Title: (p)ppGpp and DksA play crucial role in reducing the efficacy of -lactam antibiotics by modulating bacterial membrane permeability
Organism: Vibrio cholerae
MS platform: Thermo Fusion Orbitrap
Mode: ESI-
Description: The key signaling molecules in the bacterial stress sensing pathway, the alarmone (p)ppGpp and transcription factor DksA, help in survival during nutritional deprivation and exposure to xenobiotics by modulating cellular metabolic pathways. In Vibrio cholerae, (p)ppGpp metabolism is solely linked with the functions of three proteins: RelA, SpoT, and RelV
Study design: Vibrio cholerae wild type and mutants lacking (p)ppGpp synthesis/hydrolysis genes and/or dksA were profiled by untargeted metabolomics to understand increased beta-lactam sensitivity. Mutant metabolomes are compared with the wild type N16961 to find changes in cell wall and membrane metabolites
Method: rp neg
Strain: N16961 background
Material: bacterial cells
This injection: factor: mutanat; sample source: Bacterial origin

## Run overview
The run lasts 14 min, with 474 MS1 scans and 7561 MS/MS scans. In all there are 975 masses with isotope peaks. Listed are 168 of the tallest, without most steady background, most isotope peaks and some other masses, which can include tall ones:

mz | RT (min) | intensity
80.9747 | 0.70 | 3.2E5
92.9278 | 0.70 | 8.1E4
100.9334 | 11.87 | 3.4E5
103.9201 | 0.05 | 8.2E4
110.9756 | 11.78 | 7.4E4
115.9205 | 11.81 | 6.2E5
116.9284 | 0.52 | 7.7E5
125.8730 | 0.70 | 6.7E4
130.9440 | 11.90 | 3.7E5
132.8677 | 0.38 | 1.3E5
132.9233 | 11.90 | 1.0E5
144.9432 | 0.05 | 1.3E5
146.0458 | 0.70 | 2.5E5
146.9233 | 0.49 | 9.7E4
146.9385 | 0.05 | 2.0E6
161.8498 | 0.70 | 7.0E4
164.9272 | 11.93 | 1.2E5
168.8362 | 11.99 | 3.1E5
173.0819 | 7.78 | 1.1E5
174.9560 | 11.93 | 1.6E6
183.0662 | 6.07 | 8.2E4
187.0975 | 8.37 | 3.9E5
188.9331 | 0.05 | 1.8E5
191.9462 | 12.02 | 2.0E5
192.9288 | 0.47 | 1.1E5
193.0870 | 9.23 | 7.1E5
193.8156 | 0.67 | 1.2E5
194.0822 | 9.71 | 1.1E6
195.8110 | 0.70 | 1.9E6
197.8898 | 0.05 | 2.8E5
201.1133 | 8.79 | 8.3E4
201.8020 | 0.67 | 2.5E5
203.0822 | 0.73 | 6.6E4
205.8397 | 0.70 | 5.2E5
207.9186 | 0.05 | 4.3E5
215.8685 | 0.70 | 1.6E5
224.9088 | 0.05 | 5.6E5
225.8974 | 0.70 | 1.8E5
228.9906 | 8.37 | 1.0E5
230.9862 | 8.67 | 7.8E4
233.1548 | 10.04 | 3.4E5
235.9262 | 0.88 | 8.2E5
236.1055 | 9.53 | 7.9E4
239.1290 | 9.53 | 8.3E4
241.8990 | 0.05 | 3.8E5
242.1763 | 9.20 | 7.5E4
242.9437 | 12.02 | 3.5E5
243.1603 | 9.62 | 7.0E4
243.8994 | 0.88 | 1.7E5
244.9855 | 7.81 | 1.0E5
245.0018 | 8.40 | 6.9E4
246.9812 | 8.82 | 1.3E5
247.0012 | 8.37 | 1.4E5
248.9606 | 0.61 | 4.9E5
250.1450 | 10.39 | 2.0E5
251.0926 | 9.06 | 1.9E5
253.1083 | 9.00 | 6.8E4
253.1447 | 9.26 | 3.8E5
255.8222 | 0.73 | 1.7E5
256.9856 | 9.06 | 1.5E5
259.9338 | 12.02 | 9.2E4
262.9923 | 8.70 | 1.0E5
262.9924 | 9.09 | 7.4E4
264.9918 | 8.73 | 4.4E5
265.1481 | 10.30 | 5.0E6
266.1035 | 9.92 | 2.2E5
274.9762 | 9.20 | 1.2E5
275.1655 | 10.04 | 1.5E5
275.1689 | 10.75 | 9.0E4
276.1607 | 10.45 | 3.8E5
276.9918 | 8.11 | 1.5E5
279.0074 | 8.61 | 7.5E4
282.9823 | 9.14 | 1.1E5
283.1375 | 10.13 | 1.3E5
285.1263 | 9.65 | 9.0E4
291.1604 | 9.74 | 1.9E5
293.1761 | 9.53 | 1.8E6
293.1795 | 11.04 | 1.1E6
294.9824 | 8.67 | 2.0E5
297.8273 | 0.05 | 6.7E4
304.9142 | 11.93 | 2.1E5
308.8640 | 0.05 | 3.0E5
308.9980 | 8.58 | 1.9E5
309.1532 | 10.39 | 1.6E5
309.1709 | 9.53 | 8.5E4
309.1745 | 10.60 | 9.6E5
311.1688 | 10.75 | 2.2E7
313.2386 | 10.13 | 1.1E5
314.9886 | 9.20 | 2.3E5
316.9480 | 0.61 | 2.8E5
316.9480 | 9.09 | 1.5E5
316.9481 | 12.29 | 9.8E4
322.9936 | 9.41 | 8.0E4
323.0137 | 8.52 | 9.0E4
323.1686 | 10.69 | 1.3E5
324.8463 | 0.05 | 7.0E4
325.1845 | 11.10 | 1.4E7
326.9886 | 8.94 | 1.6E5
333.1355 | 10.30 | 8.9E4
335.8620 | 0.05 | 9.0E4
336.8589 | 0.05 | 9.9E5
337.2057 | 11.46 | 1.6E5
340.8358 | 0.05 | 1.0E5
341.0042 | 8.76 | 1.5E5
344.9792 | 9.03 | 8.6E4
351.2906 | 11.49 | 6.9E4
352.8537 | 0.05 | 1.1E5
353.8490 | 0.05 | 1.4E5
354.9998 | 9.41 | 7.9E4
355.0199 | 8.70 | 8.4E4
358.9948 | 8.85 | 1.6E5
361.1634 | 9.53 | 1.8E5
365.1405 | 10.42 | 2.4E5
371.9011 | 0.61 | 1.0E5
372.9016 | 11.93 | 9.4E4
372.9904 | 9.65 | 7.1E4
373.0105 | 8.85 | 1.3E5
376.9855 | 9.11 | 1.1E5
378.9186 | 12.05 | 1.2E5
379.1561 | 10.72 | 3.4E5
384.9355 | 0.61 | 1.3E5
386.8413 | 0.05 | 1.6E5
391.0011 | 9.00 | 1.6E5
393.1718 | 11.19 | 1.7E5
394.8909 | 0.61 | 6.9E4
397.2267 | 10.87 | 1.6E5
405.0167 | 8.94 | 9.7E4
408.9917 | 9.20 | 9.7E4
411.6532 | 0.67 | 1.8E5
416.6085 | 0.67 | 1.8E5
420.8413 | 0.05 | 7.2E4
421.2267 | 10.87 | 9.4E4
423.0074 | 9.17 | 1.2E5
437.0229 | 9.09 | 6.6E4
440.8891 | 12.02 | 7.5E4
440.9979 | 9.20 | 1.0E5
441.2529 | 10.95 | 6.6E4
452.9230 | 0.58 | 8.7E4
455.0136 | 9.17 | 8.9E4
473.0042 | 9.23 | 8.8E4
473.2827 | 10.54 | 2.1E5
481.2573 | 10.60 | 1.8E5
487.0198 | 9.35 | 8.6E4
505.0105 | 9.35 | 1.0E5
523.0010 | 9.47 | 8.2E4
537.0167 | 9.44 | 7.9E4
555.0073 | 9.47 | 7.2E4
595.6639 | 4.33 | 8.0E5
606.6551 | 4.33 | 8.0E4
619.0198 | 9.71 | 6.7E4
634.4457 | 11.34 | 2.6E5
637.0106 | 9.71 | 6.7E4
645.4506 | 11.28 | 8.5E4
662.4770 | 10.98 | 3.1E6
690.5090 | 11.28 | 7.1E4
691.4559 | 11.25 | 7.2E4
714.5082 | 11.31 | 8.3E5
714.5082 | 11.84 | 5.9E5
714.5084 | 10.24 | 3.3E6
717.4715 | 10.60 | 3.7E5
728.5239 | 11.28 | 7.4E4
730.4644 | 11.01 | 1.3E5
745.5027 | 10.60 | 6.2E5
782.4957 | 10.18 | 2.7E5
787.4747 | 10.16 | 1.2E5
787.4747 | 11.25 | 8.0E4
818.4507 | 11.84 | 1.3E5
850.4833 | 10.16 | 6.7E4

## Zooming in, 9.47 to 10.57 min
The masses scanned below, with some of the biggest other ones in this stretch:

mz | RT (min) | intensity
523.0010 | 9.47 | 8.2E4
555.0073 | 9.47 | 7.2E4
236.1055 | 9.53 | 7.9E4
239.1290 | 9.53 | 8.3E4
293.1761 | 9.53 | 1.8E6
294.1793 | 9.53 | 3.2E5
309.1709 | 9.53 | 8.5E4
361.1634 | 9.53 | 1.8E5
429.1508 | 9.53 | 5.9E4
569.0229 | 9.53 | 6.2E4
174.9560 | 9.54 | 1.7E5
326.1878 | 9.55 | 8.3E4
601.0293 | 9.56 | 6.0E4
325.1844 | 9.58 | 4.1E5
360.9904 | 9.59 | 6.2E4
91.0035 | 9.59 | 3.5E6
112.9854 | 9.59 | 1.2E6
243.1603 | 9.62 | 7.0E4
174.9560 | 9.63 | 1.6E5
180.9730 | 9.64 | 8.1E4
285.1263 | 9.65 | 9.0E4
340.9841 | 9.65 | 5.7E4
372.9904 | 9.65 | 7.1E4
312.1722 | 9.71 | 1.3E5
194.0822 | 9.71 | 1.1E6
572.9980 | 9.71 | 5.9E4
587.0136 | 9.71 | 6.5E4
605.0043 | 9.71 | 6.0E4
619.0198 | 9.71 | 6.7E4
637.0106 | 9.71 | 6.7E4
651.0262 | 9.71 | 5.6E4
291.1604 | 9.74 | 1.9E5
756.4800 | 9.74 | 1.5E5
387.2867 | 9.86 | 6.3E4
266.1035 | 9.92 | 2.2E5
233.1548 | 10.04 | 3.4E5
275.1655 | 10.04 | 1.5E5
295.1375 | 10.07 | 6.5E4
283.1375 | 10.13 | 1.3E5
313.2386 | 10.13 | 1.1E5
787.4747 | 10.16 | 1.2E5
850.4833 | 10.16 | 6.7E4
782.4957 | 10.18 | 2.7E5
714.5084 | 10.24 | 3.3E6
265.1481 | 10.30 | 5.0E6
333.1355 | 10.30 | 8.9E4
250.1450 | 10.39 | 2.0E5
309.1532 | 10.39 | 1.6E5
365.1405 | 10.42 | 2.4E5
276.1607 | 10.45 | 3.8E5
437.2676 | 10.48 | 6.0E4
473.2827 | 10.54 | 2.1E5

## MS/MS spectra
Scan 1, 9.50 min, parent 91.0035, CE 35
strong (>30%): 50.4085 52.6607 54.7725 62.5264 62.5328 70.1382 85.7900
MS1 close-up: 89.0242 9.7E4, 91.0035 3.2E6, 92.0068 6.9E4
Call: Reads as inorganic or metal-containing ion. A better scan would help confirm this.

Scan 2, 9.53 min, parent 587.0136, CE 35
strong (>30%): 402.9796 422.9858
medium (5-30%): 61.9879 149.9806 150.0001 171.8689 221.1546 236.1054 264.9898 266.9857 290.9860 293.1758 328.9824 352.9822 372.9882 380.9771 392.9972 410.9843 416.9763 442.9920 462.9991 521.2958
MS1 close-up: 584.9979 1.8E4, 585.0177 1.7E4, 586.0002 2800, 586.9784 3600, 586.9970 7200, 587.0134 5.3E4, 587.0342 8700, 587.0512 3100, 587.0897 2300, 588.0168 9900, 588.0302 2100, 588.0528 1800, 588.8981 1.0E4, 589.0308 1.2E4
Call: Reads as inorganic or metal-containing ion.

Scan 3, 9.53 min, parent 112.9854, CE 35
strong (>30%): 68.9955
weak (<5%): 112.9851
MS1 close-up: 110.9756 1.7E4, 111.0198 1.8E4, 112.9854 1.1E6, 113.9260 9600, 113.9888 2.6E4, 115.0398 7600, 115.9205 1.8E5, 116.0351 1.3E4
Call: [M-H]- of C2HF3O2, probably Trifluoroacetic acid, O=C(O)C(F)(F)F.
Peak formulas, by exact mass: 112.9851 C2F3O2- (precursor); 68.9955 CF3- (loss of CO2)
Structure candidates for C2HF3O2 [M-H]-, most likely first: Trifluoroacetic acid, O=C(O)C(F)(F)F, p=81%; something else, p=19%

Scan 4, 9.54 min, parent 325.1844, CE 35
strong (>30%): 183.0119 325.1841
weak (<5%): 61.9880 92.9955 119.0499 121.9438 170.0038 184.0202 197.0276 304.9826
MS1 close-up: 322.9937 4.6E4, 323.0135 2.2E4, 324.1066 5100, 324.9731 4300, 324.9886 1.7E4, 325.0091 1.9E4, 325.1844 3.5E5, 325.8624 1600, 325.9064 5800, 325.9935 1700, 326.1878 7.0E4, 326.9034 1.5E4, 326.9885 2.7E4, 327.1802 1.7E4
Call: [M-H]- of C18H30O3S; a weak lead is 4-dodecan-6-ylbenzenesulfonic acid, CCCCCCC(CCCCC)c1ccc(S(=O)(=O)O)cc1 or something close to it.
Peak formulas, by exact mass: 325.1841 C18H29O3S- (precursor); 197.0276 C9H9O3S- (loss of C9H20); 184.0202 C8H8O3S-•; 183.0119 C8H7O3S- (loss of C10H22)

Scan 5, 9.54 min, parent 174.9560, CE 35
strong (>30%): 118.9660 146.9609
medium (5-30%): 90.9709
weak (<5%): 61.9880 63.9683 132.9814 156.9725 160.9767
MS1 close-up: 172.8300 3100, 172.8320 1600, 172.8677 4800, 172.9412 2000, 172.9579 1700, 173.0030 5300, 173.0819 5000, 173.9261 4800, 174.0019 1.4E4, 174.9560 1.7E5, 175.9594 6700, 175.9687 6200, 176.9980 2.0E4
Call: Reads as calcium adduct ion (CaC3H3O6-).

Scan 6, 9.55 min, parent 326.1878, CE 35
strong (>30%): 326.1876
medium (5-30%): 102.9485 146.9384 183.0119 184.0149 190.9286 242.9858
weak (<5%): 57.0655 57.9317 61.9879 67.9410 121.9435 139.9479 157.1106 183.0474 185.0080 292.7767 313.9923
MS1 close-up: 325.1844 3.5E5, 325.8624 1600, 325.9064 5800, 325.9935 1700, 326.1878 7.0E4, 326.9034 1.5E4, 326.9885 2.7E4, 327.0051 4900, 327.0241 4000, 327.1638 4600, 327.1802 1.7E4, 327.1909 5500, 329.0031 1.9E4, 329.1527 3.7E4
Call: Ion formula C18H29O3S-; adduct and structure open. The selected precursor is its M+1 isotope peak.

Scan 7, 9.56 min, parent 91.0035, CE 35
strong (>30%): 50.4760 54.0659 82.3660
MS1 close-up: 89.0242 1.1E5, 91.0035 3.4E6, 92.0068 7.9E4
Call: Reads as inorganic or metal-containing ion. A better scan would help confirm this.

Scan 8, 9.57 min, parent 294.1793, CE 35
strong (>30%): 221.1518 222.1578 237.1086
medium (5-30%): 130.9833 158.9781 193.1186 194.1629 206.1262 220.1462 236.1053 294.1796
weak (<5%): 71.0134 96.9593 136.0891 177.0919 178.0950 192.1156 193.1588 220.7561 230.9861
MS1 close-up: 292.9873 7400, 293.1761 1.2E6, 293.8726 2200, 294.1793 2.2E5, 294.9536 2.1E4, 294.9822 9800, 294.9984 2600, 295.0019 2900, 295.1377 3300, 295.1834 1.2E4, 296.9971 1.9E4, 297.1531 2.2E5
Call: Ion formula C17H25O4-; adduct and structure open. The selected precursor is its M+1 isotope peak.

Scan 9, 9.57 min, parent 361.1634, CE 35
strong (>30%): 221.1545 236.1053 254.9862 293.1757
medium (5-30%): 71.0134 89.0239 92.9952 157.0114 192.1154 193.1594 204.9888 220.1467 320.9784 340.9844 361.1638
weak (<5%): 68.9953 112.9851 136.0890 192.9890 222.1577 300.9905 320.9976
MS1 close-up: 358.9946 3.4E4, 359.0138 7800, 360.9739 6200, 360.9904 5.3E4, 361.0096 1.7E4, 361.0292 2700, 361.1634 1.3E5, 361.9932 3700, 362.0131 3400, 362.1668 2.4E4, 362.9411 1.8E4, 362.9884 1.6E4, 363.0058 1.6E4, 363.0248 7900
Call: [M-H+HCOONa]- of C17H26O4; best candidate, uncertain: CC(C)(C)C1=CC(O)(CCC(=O)O)C=C(C(C)(C)C)C1=O. Another ion of the same compound would help confirm this.
Peak formulas, by exact mass: 361.1638 C18H26NaO6- (precursor); 293.1757 C17H25O4- (loss of CHNaO2); 236.1053 C13H16O4-•; 221.1545 C14H21O2- (loss of C4H5NaO4); 220.1467 C14H20O2-•; 193.1594 C13H21O- (loss of C5H5NaO5); 157.0114 C4H6NaO5-; 112.9851 C2H2NaO4-; 92.9952 C3H2NaO2-; 89.0239 C3H5O3-; 71.0134 C3H3O2-; 68.9953 CH2NaO2-

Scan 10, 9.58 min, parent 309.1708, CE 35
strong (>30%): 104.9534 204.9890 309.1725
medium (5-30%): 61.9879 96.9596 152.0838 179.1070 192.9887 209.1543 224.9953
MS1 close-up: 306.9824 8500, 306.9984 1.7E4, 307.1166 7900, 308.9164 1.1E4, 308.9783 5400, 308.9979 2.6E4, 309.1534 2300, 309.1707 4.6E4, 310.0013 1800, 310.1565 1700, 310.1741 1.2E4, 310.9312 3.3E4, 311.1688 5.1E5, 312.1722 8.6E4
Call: Best ion formula, uncertain: C17H25O5-. This spectrum alone may not be enough to confirm it. Some main peaks are unassigned, so the spectrum may be mixed.

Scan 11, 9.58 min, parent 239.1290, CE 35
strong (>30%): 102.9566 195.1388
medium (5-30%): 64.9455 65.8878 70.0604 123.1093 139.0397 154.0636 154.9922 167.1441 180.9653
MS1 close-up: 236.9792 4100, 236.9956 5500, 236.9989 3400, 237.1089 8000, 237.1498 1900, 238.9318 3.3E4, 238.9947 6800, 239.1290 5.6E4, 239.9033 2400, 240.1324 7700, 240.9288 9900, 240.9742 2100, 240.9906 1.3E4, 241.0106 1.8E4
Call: Best ion formula, uncertain: C13H19O4-. This spectrum alone may not be enough to confirm it. Some main peaks are unassigned, so the spectrum may be mixed.

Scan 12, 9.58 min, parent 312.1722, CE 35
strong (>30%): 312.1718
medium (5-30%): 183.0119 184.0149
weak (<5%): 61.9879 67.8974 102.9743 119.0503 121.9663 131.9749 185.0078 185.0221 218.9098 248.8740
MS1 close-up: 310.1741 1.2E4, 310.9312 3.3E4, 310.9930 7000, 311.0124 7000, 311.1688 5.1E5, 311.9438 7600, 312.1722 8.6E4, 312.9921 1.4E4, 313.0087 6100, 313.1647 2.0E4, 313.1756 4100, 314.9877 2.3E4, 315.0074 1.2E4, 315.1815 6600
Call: Ion formula C17H27O3S-; adduct and structure open. Likely class: Benzene and substituted derivatives. The selected precursor is its M+1 isotope peak.

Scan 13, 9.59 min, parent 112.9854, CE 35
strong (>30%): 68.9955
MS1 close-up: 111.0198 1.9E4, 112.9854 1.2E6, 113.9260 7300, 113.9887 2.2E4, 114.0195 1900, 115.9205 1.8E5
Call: [M-H]- of C2HF3O2, probably Trifluoroacetic acid, O=C(O)C(F)(F)F.
Peak formulas, by exact mass: 68.9955 CF3- (loss of CO2)
Structure candidates for C2HF3O2 [M-H]-, most likely first: Trifluoroacetic acid, O=C(O)C(F)(F)F, p=81%; something else, p=19%

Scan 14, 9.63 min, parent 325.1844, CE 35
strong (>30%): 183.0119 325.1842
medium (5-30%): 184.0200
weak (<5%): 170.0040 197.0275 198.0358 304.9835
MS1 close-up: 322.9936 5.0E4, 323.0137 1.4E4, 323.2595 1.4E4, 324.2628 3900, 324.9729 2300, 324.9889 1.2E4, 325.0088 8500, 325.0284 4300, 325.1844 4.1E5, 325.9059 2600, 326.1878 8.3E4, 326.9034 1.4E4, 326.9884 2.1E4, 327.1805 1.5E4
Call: [M-H]- of C18H30O3S; a weak lead is 4-dodecan-6-ylbenzenesulfonic acid, CCCCCCC(CCCCC)c1ccc(S(=O)(=O)O)cc1 or something close to it. Likely class: Benzene and substituted derivatives.
Peak formulas, by exact mass: 325.1842 C18H29O3S- (precursor); 184.0200 C8H8O3S-•; 183.0119 C8H7O3S- (loss of C10H22)

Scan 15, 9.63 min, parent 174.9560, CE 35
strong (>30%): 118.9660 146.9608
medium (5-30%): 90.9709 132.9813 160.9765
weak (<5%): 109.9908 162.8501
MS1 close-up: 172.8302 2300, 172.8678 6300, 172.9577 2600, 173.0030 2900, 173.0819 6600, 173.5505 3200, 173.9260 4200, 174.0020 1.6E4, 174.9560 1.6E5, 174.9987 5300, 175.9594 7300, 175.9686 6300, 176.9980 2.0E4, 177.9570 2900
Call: Reads as calcium adduct ion (CaC3H3O6-).

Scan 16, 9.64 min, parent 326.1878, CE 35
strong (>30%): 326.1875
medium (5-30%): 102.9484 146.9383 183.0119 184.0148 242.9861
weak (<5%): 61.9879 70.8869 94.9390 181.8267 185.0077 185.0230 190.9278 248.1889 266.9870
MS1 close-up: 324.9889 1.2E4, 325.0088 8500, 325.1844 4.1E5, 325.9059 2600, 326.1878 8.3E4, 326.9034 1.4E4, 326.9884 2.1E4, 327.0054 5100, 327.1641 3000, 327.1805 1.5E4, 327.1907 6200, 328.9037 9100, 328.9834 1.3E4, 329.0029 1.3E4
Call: Ion formula C18H29O3S-; adduct and structure open. The selected precursor is its M+1 isotope peak.

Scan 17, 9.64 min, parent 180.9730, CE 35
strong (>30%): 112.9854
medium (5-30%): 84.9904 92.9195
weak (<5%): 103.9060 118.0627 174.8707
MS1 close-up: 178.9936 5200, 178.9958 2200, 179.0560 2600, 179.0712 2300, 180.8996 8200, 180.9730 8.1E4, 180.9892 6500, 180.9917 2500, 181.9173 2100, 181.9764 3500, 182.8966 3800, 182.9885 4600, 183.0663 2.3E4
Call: Best ion formula, uncertain: C3HF3NaO4-. Another ion of the same compound would help confirm this.
Peak formulas, by exact mass: 112.9854 C2F3O2- (loss of CHNaO2); 84.9904 CF3O- (loss of C2HNaO3)

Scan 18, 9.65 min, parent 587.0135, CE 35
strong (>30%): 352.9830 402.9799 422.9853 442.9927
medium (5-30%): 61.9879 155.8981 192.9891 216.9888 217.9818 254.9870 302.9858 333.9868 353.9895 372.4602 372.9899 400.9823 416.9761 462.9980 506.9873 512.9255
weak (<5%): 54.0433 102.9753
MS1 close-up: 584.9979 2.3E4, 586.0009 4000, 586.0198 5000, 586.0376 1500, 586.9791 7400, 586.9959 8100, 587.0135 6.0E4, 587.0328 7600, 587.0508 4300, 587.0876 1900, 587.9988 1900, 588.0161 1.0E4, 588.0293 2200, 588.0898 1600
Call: Reads as inorganic or metal-containing ion.

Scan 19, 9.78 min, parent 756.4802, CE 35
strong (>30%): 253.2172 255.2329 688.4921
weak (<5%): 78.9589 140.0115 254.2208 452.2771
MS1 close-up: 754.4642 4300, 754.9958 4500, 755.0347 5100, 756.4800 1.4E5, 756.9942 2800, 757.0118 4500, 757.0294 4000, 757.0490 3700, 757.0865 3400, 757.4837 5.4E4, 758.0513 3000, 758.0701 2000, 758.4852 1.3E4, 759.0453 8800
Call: Ranked ion formulas (unconfirmed): C40H71NO10P- 0.33.

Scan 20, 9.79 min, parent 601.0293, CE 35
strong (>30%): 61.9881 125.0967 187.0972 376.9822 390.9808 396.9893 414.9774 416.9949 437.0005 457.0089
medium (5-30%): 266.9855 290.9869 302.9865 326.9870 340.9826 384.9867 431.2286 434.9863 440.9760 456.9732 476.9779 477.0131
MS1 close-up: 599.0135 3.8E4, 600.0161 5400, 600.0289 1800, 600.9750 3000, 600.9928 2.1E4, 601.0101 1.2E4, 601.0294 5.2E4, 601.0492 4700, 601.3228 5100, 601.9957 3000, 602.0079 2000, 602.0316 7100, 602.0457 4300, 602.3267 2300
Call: No annotation.

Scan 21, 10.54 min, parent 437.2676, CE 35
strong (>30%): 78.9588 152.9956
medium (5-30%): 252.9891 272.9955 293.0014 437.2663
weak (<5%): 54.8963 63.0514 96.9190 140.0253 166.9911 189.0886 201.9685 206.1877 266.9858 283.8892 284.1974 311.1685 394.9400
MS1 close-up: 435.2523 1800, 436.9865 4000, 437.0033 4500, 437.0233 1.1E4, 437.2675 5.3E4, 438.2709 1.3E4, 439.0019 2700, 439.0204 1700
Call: Best ion formula, uncertain: C21H42O7P-. Another ion of the same compound would help confirm this.
Peak formulas, by exact mass: 437.2663 C21H42O7P- (precursor); 152.9956 C3H6O5P-; 78.9588 O3P-

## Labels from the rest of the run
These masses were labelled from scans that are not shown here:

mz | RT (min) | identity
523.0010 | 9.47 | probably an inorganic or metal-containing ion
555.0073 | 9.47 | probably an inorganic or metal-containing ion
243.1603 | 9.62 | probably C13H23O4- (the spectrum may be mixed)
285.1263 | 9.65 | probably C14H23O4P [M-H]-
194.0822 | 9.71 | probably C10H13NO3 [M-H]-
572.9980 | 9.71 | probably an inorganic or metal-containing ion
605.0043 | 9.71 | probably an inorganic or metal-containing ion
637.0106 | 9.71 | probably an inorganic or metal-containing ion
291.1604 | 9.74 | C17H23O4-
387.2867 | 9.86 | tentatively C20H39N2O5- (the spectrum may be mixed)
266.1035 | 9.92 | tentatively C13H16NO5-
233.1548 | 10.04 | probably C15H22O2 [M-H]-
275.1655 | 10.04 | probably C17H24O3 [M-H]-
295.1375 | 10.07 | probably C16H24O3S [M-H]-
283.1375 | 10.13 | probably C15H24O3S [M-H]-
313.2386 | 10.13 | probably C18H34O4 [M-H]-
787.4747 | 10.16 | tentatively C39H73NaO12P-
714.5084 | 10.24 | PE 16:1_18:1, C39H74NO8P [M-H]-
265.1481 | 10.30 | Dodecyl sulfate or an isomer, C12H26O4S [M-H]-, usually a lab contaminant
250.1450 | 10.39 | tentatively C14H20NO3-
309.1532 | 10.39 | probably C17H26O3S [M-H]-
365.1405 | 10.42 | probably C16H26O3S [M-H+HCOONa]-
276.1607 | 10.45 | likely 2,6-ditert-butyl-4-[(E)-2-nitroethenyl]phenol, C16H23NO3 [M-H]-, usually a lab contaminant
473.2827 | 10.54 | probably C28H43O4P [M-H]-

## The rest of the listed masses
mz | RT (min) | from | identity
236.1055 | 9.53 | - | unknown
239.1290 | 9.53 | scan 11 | tentatively C13H19O4- (the spectrum may be mixed)
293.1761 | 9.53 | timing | probably [M-H]- of the molecule that gives 361.1634 (tentatively CC(C)(C)C1=CC(O)(CCC(=O)O)C=C(C(C)(C)C)C1=O), usually a lab contaminant
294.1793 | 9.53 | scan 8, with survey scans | probably an isotope peak of 293.1761
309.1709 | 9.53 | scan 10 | tentatively C17H25O5- (the spectrum may be mixed)
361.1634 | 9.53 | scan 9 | tentatively CC(C)(C)C1=CC(O)(CCC(=O)O)C=C(C(C)(C)C)C1=O, C17H26O4 [M-H+HCOONa]-, usually a lab contaminant
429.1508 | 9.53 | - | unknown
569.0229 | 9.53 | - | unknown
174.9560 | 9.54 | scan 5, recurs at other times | probably a calcium adduct ion (perhaps background, or a peak's tail)
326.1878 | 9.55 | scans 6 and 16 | perhaps an isotope peak of C18H29O3S-
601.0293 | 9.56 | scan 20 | unknown
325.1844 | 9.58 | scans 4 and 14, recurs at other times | tentatively 4-dodecan-6-ylbenzenesulfonic acid or an isomer, C18H30O3S [M-H]-, usually a lab contaminant (perhaps background, or a peak's tail)
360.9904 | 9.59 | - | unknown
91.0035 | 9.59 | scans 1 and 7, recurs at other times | probably an inorganic or metal-containing ion (perhaps background, or a peak's tail)
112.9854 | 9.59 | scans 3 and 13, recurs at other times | likely Trifluoroacetic acid, C2HF3O2 [M-H]-, usually a lab contaminant (perhaps background, or a peak's tail)
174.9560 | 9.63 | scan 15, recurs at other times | probably a calcium adduct ion (perhaps background, or a peak's tail)
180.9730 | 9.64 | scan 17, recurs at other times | tentatively C3HF3NaO4- (perhaps background, or a peak's tail)
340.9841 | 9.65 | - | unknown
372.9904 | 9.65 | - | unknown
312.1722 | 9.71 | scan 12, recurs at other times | perhaps an isotope peak of C17H27O3S- (perhaps background, or a peak's tail)
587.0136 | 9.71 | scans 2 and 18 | probably an inorganic or metal-containing ion
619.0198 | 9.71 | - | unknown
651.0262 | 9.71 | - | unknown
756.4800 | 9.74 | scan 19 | unknown
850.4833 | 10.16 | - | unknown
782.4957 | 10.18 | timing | probably [M-H+HCOONa]- of the molecule that gives 714.5084 (PE 16:1_18:1)
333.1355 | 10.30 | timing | probably [M-H+HCOONa]- of the molecule that gives 265.1481 (Dodecyl sulfate or an isomer), usually a lab contaminant
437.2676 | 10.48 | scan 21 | tentatively C21H42O7P-

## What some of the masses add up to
- At 9.53 min, 2 masses probably come from one molecule, tentatively CC(C)(C)C1=CC(O)(CCC(=O)O)C=C(C(C)(C)C)C1=O (C17H26O4), usually a lab contaminant: 361.1634 [M-H+HCOONa]- and 293.1761 [M-H]-.
- At 10.24 min, 2 masses probably come from one molecule, PE 16:1_18:1 (C39H74NO8P): 714.5084 [M-H]- and 782.4957 [M-H+HCOONa]-.
- At 10.30 min, 2 masses probably come from one molecule, Dodecyl sulfate or an isomer (C12H26O4S), usually a lab contaminant: 265.1481 [M-H]- and 333.1355 [M-H+HCOONa]-.